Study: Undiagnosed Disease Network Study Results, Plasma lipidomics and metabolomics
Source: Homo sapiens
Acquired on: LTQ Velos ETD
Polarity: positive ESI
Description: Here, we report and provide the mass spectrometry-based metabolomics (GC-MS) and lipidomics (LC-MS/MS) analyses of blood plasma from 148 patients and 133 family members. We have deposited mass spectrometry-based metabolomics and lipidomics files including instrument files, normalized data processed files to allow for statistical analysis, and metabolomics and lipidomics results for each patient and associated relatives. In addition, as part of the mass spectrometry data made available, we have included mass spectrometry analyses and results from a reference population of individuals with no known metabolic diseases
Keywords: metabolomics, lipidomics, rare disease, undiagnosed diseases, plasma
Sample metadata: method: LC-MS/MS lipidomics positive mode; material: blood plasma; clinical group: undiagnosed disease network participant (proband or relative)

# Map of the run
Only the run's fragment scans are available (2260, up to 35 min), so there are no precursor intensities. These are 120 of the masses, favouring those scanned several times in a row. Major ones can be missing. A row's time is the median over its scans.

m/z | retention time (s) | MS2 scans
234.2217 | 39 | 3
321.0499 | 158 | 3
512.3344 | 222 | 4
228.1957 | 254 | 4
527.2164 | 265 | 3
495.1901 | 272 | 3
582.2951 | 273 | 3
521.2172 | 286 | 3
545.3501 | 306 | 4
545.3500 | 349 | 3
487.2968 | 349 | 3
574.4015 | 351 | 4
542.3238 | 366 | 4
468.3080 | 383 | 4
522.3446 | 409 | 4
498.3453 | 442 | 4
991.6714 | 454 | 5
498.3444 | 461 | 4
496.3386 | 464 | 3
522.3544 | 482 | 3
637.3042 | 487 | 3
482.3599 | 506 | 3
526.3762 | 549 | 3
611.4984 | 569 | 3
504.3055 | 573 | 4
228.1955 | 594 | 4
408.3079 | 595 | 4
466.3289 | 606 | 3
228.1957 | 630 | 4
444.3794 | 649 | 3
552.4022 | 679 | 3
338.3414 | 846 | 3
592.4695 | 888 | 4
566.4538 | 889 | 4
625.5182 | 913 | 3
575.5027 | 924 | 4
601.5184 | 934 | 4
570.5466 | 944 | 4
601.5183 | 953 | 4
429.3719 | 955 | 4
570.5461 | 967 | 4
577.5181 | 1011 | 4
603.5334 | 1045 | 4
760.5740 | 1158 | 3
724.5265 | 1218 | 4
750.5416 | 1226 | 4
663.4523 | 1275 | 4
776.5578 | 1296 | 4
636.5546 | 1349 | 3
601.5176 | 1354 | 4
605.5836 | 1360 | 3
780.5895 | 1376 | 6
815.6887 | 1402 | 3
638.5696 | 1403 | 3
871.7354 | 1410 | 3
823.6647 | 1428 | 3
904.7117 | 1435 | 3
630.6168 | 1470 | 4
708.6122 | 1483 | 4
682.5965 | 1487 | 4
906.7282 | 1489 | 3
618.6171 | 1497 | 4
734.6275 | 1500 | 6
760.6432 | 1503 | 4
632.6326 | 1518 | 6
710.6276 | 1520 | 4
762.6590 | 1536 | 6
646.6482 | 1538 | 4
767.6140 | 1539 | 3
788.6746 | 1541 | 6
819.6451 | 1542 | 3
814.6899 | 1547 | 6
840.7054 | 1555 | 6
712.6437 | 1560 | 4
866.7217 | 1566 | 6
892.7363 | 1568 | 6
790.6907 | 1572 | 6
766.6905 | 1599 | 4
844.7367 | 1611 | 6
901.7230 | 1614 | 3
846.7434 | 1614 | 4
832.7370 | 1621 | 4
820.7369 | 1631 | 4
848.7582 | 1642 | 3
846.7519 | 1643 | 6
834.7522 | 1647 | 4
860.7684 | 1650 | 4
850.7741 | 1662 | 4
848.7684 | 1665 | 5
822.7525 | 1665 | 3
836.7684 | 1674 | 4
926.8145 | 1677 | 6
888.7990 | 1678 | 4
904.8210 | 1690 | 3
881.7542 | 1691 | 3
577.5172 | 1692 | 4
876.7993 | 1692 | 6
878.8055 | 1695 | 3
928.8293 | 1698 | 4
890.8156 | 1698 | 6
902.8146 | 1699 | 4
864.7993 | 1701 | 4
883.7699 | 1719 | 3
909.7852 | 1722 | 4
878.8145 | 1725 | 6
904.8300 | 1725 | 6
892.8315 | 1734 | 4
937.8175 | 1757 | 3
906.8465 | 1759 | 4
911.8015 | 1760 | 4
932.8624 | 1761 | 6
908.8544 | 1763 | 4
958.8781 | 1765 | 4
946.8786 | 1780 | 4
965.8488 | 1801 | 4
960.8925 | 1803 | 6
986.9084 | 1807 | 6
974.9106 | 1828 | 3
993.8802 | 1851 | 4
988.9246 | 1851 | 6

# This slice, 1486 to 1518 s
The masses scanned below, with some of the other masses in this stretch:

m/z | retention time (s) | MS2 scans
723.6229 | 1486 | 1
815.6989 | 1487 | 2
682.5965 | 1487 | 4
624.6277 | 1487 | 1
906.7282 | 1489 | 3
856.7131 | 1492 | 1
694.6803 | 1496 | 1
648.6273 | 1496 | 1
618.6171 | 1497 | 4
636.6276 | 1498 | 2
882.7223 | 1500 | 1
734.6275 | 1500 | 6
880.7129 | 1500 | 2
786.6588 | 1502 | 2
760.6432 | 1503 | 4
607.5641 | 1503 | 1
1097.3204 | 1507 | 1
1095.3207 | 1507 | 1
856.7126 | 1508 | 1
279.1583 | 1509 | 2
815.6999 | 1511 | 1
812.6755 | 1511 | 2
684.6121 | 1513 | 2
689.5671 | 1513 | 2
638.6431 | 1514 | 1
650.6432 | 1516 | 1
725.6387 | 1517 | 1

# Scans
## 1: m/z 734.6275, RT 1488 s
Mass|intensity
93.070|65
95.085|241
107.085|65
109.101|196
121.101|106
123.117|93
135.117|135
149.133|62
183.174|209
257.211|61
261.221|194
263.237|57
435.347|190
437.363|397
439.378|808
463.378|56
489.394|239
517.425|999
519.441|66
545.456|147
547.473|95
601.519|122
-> Level 3: TG 42:3 | C45H80O6 | [M+NH4]+.
Assigned peaks: m/z 601.519 C39H69O4+; m/z 547.473 C35H63O4+; m/z 545.456 C35H61O4+; m/z 519.441 C33H59O4+; m/z 517.425 C33H57O4+; m/z 489.394 C31H53O4+; m/z 463.378 C29H51O4+; m/z 439.378 C27H51O4+; m/z 437.363 C27H49O4+; m/z 435.347 C27H47O4+; m/z 263.237 C18H31O+; m/z 261.221 C18H29O+; m/z 257.211 C15H29O3+; m/z 183.174 C12H23O+; m/z 149.133 C11H17+; m/z 135.117 C10H15+; m/z 123.117 C9H15+; m/z 121.101 C9H13+; m/z 109.101 C8H13+; m/z 107.085 C8H11+; m/z 95.085 C7H11+; m/z 93.070 C7H9+

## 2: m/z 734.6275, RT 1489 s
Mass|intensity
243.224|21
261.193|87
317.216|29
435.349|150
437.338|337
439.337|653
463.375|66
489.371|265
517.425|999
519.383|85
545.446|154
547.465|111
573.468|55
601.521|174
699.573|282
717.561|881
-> C45H84NO6+; most likely C45H80O6 as [M+NH4]+. No structure assigned. Some main peaks are unassigned, so the spectrum may be mixed.

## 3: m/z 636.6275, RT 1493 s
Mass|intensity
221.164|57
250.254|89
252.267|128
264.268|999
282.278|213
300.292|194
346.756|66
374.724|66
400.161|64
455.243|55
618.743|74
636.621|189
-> Lipid: Cer 18:1;O2/23:0 (C41H81NO3, [M+H]+).
Assigned peaks: m/z 282.278 C18H36NO+; m/z 264.268 C18H34N+; m/z 250.254 C17H32N+

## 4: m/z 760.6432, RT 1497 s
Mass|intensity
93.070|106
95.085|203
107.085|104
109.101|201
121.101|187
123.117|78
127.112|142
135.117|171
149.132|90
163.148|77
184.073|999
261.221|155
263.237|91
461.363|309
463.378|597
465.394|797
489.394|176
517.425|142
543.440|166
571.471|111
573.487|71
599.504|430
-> Level 3: TG 44:4 | C47H82O6 | [M+NH4]+.
Assigned peaks: m/z 599.504 C39H67O4+; m/z 573.487 C37H65O4+; m/z 571.471 C37H63O4+; m/z 543.440 C35H59O4+; m/z 517.425 C33H57O4+; m/z 489.394 C31H53O4+; m/z 465.394 C29H53O4+; m/z 463.378 C29H51O4+; m/z 461.363 C29H49O4+; m/z 263.237 C18H31O+; m/z 261.221 C18H29O+; m/z 163.148 C12H19+; m/z 149.132 C11H17+; m/z 135.117 C10H15+; m/z 127.112 C8H15O+; m/z 123.117 C9H15+; m/z 121.101 C9H13+; m/z 109.101 C8H13+; m/z 107.085 C8H11+; m/z 95.085 C7H11+; m/z 93.070 C7H9+

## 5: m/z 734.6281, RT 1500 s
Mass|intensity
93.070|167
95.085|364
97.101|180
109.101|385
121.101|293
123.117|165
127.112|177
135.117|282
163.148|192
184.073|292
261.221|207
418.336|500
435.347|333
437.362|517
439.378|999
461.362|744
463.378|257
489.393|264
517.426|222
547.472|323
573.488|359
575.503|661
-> Lipid: TG 42:3 (C45H80O6, [M+NH4]+).
Assigned peaks: m/z 575.503 C37H67O4+; m/z 573.488 C37H65O4+; m/z 547.472 C35H63O4+; m/z 517.426 C33H57O4+; m/z 489.393 C31H53O4+; m/z 463.378 C29H51O4+; m/z 461.362 C29H49O4+; m/z 439.378 C27H51O4+; m/z 437.362 C27H49O4+; m/z 435.347 C27H47O4+; m/z 261.221 C18H29O+; m/z 163.148 C12H19+; m/z 135.117 C10H15+; m/z 127.112 C8H15O+; m/z 123.117 C9H15+; m/z 121.101 C9H13+; m/z 109.101 C8H13+; m/z 97.101 C7H13+; m/z 95.085 C7H11+; m/z 93.070 C7H9+

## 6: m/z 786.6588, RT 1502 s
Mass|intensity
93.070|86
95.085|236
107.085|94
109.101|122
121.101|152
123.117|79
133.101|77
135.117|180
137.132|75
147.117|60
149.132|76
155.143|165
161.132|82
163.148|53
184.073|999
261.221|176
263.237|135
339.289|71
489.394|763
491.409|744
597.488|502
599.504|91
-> [M+NH4]+ of TG 46:5, C49H84O6 (rule-based lipid annotation).
Assigned peaks: m/z 599.504 C39H67O4+; m/z 597.488 C39H65O4+; m/z 491.409 C31H55O4+; m/z 489.394 C31H53O4+; m/z 339.289 C21H39O3+; m/z 263.237 C18H31O+; m/z 261.221 C18H29O+; m/z 163.148 C12H19+; m/z 161.132 C12H17+; m/z 155.143 C10H19O+; m/z 149.132 C11H17+; m/z 147.117 C11H15+; m/z 137.132 C10H17+; m/z 135.117 C10H15+; m/z 133.101 C10H13+; m/z 123.117 C9H15+; m/z 121.101 C9H13+; m/z 109.101 C8H13+; m/z 107.085 C8H11+; m/z 95.085 C7H11+; m/z 93.070 C7H9+

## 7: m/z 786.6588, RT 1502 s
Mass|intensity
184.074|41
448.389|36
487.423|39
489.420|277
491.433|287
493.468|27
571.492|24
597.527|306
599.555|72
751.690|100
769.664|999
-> Composition C49H88NO6+; not identified further. This scan alone may not settle the call.

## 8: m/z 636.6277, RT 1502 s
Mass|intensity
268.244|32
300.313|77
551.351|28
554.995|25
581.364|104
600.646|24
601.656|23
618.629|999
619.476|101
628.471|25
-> Composition C41H82NO3+; not identified further. This scan alone may not settle the call. Some main peaks are unassigned, so the spectrum may be mixed.

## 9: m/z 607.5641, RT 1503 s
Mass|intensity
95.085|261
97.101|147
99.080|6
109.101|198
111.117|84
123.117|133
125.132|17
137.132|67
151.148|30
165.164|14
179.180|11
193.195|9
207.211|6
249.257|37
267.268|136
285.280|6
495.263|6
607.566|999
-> Composition C39H75O4+; not identified further. (p = 1.00).
Assigned peaks: m/z 607.566 C39H75O4+ (precursor); m/z 267.268 C18H35O+; m/z 249.257 C18H33+; m/z 179.180 C13H23+; m/z 165.164 C12H21+; m/z 151.148 C11H19+; m/z 137.132 C10H17+; m/z 125.132 C9H17+; m/z 123.117 C9H15+; m/z 111.117 C8H15+; m/z 109.101 C8H13+; m/z 97.101 C7H13+; m/z 95.085 C7H11+

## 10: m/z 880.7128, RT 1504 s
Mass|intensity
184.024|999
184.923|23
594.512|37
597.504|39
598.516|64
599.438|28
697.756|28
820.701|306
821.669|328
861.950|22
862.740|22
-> Best ion formula, uncertain: C52H99NO7P+. This scan alone may not settle the call.

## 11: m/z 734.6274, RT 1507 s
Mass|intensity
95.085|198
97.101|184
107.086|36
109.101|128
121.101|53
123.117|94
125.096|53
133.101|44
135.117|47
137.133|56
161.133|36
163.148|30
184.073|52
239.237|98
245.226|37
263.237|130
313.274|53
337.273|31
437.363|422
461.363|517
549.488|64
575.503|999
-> Level 3: TG 42:3 | C45H80O6 | [M+NH4]+. Only the total of carbons and double bonds is known.
Assigned peaks: m/z 575.503 C37H67O4+; m/z 549.488 C35H65O4+; m/z 461.363 C29H49O4+; m/z 437.363 C27H49O4+; m/z 313.274 C19H37O3+; m/z 263.237 C18H31O+; m/z 239.237 C16H31O+; m/z 137.133 C10H17+; m/z 135.117 C10H15+; m/z 133.101 C10H13+; m/z 125.096 C8H13O+; m/z 123.117 C9H15+; m/z 121.101 C9H13+; m/z 109.101 C8H13+; m/z 97.101 C7H13+; m/z 95.085 C7H11+

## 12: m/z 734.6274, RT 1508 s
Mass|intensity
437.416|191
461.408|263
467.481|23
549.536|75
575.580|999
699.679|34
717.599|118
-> Composition C45H84NO6+; not identified further. This scan alone may not settle the call.

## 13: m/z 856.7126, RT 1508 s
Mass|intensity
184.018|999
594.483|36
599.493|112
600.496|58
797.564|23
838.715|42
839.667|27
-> Best ion formula, uncertain: C50H99NO7P+. This scan alone may not settle the call.

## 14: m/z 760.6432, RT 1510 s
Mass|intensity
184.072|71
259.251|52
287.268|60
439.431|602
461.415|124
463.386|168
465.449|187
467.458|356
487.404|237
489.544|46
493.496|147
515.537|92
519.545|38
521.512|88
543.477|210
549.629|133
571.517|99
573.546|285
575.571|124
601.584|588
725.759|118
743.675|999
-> Composition C47H86NO6+; not identified further. This scan alone may not settle the call.

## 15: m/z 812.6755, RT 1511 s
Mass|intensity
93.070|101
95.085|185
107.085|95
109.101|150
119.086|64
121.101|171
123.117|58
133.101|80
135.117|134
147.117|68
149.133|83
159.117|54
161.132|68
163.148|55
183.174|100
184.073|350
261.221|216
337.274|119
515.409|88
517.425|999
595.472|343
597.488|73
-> Level 3: TG 48:6 | C51H86O6 | [M+NH4]+.
Assigned peaks: m/z 597.488 C39H65O4+; m/z 595.472 C39H63O4+; m/z 517.425 C33H57O4+; m/z 515.409 C33H55O4+; m/z 337.274 C21H37O3+; m/z 261.221 C18H29O+; m/z 183.174 C12H23O+; m/z 163.148 C12H19+; m/z 161.132 C12H17+; m/z 159.117 C12H15+; m/z 149.133 C11H17+; m/z 147.117 C11H15+; m/z 135.117 C10H15+; m/z 133.101 C10H13+; m/z 123.117 C9H15+; m/z 121.101 C9H13+; m/z 119.086 C9H11+; m/z 109.101 C8H13+; m/z 107.085 C8H11+; m/z 95.085 C7H11+; m/z 93.070 C7H9+

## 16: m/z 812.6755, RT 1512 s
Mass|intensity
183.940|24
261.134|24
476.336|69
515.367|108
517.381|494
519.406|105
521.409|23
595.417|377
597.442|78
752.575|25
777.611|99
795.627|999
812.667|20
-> Composition C51H90NO6+; not identified further. This scan alone may not settle the call. Some main peaks are unassigned, so the spectrum may be mixed.

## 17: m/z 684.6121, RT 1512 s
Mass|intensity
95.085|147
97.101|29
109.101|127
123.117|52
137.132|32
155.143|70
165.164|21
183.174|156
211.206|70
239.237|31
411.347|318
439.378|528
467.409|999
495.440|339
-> [M+NH4]+ of TG 38:0, C41H78O6 (rule-based lipid annotation).
Assigned peaks: m/z 495.440 C31H59O4+; m/z 467.409 C29H55O4+; m/z 439.378 C27H51O4+; m/z 411.347 C25H47O4+; m/z 211.206 C14H27O+; m/z 183.174 C12H23O+; m/z 155.143 C10H19O+; m/z 123.117 C9H15+; m/z 109.101 C8H13+; m/z 95.085 C7H11+

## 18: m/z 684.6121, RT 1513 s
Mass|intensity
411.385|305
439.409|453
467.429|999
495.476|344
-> Best ion formula, uncertain: C41H82NO6+.

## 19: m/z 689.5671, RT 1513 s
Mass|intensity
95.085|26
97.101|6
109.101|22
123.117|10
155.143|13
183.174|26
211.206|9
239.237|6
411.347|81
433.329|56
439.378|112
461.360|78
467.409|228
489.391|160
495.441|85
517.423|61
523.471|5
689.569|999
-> Comes out with scan 17, and the two masses fit one molecule, C41H78O6, as [M+NH4]+ there and [M+Na]+ here. That would make the ion C41H78NaO6+.
Assigned peaks: m/z 689.569 C41H78NaO6+ (precursor); m/z 517.423 C31H58NaO4+; m/z 495.441 C31H59O4+; m/z 489.391 C29H54NaO4+; m/z 467.409 C29H55O4+; m/z 461.360 C27H50NaO4+; m/z 439.378 C27H51O4+; m/z 433.329 C25H46NaO4+; m/z 411.347 C25H47O4+; m/z 211.206 C14H27O+; m/z 183.174 C12H23O+; m/z 155.143 C10H19O+; m/z 123.117 C9H15+; m/z 109.101 C8H13+; m/z 95.085 C7H11+

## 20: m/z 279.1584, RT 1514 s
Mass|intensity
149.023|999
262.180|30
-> C16H23O4+; most likely C16H22O4 as [M+H]+. No structure assigned. (p = 0.98). Class: Benzene and substituted derivatives.
Assigned peaks: m/z 149.023 C8H5O3+

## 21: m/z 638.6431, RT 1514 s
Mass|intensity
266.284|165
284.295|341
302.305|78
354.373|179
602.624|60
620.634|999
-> Probably Cer 41:0;O2, C41H83NO3, as [M+H]+. (p = 0.82).
Assigned peaks: m/z 620.634 C41H82NO2+ (loss of H2O); m/z 602.624 C41H80NO+ (loss of 2 H2O); m/z 354.373 C23H48NO+; m/z 302.305 C18H40NO2+; m/z 284.295 C18H38NO+; m/z 266.284 C18H36N+

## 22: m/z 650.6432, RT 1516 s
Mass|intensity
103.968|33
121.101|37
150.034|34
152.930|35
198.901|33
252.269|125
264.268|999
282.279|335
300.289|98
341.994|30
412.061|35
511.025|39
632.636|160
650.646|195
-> [M+H]+ of Cer 18:1;O2/24:0, C42H83NO3 (rule-based lipid annotation).
Assigned peaks: m/z 650.646 C42H84NO3+ (precursor); m/z 632.636 C42H82NO2+ (loss of H2O); m/z 300.289 C18H38NO2+; m/z 282.279 C18H36NO+; m/z 264.268 C18H34N+; m/z 252.269 C17H34N+

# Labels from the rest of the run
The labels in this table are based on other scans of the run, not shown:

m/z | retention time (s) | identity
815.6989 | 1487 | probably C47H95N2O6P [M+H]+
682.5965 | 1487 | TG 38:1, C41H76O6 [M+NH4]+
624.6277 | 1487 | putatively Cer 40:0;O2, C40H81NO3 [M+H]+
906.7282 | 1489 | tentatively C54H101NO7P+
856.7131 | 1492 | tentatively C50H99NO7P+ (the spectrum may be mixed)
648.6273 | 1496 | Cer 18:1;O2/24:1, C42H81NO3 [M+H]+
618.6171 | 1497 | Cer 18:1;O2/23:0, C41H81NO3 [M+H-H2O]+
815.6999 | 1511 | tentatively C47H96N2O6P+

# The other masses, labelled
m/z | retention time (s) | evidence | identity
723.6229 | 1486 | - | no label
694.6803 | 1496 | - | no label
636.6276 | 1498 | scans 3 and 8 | Cer 18:1;O2/23:0, C41H81NO3 [M+H]+
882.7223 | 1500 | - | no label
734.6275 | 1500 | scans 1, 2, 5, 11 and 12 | TG 42:3, C45H80O6 [M+NH4]+
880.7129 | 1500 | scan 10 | tentatively C52H99NO7P+
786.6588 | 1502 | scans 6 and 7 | TG 46:5, C49H84O6 [M+NH4]+
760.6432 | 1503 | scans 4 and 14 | TG 44:4, C47H82O6 [M+NH4]+
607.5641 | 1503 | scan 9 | C39H75O4+
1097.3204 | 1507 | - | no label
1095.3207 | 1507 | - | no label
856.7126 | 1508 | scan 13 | tentatively C50H99NO7P+
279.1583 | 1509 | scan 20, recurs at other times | probably C16H22O4 [M+H]+ (perhaps background, or a peak's tail)
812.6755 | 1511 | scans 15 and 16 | TG 48:6, C51H86O6 [M+NH4]+
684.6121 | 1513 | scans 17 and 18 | TG 38:0, C41H78O6 [M+NH4]+
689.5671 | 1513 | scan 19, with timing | probably [M+Na]+ of the molecule that gives 684.6121 (TG 38:0)
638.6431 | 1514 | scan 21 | likely Cer 41:0;O2, C41H83NO3 [M+H]+
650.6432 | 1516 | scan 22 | Cer 18:1;O2/24:0, C42H83NO3 [M+H]+
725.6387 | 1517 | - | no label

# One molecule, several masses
- At 1513 s, 2 masses probably come from one molecule, TG 38:0 (C41H78O6): 684.6121 [M+NH4]+ and 689.5671 [M+Na]+.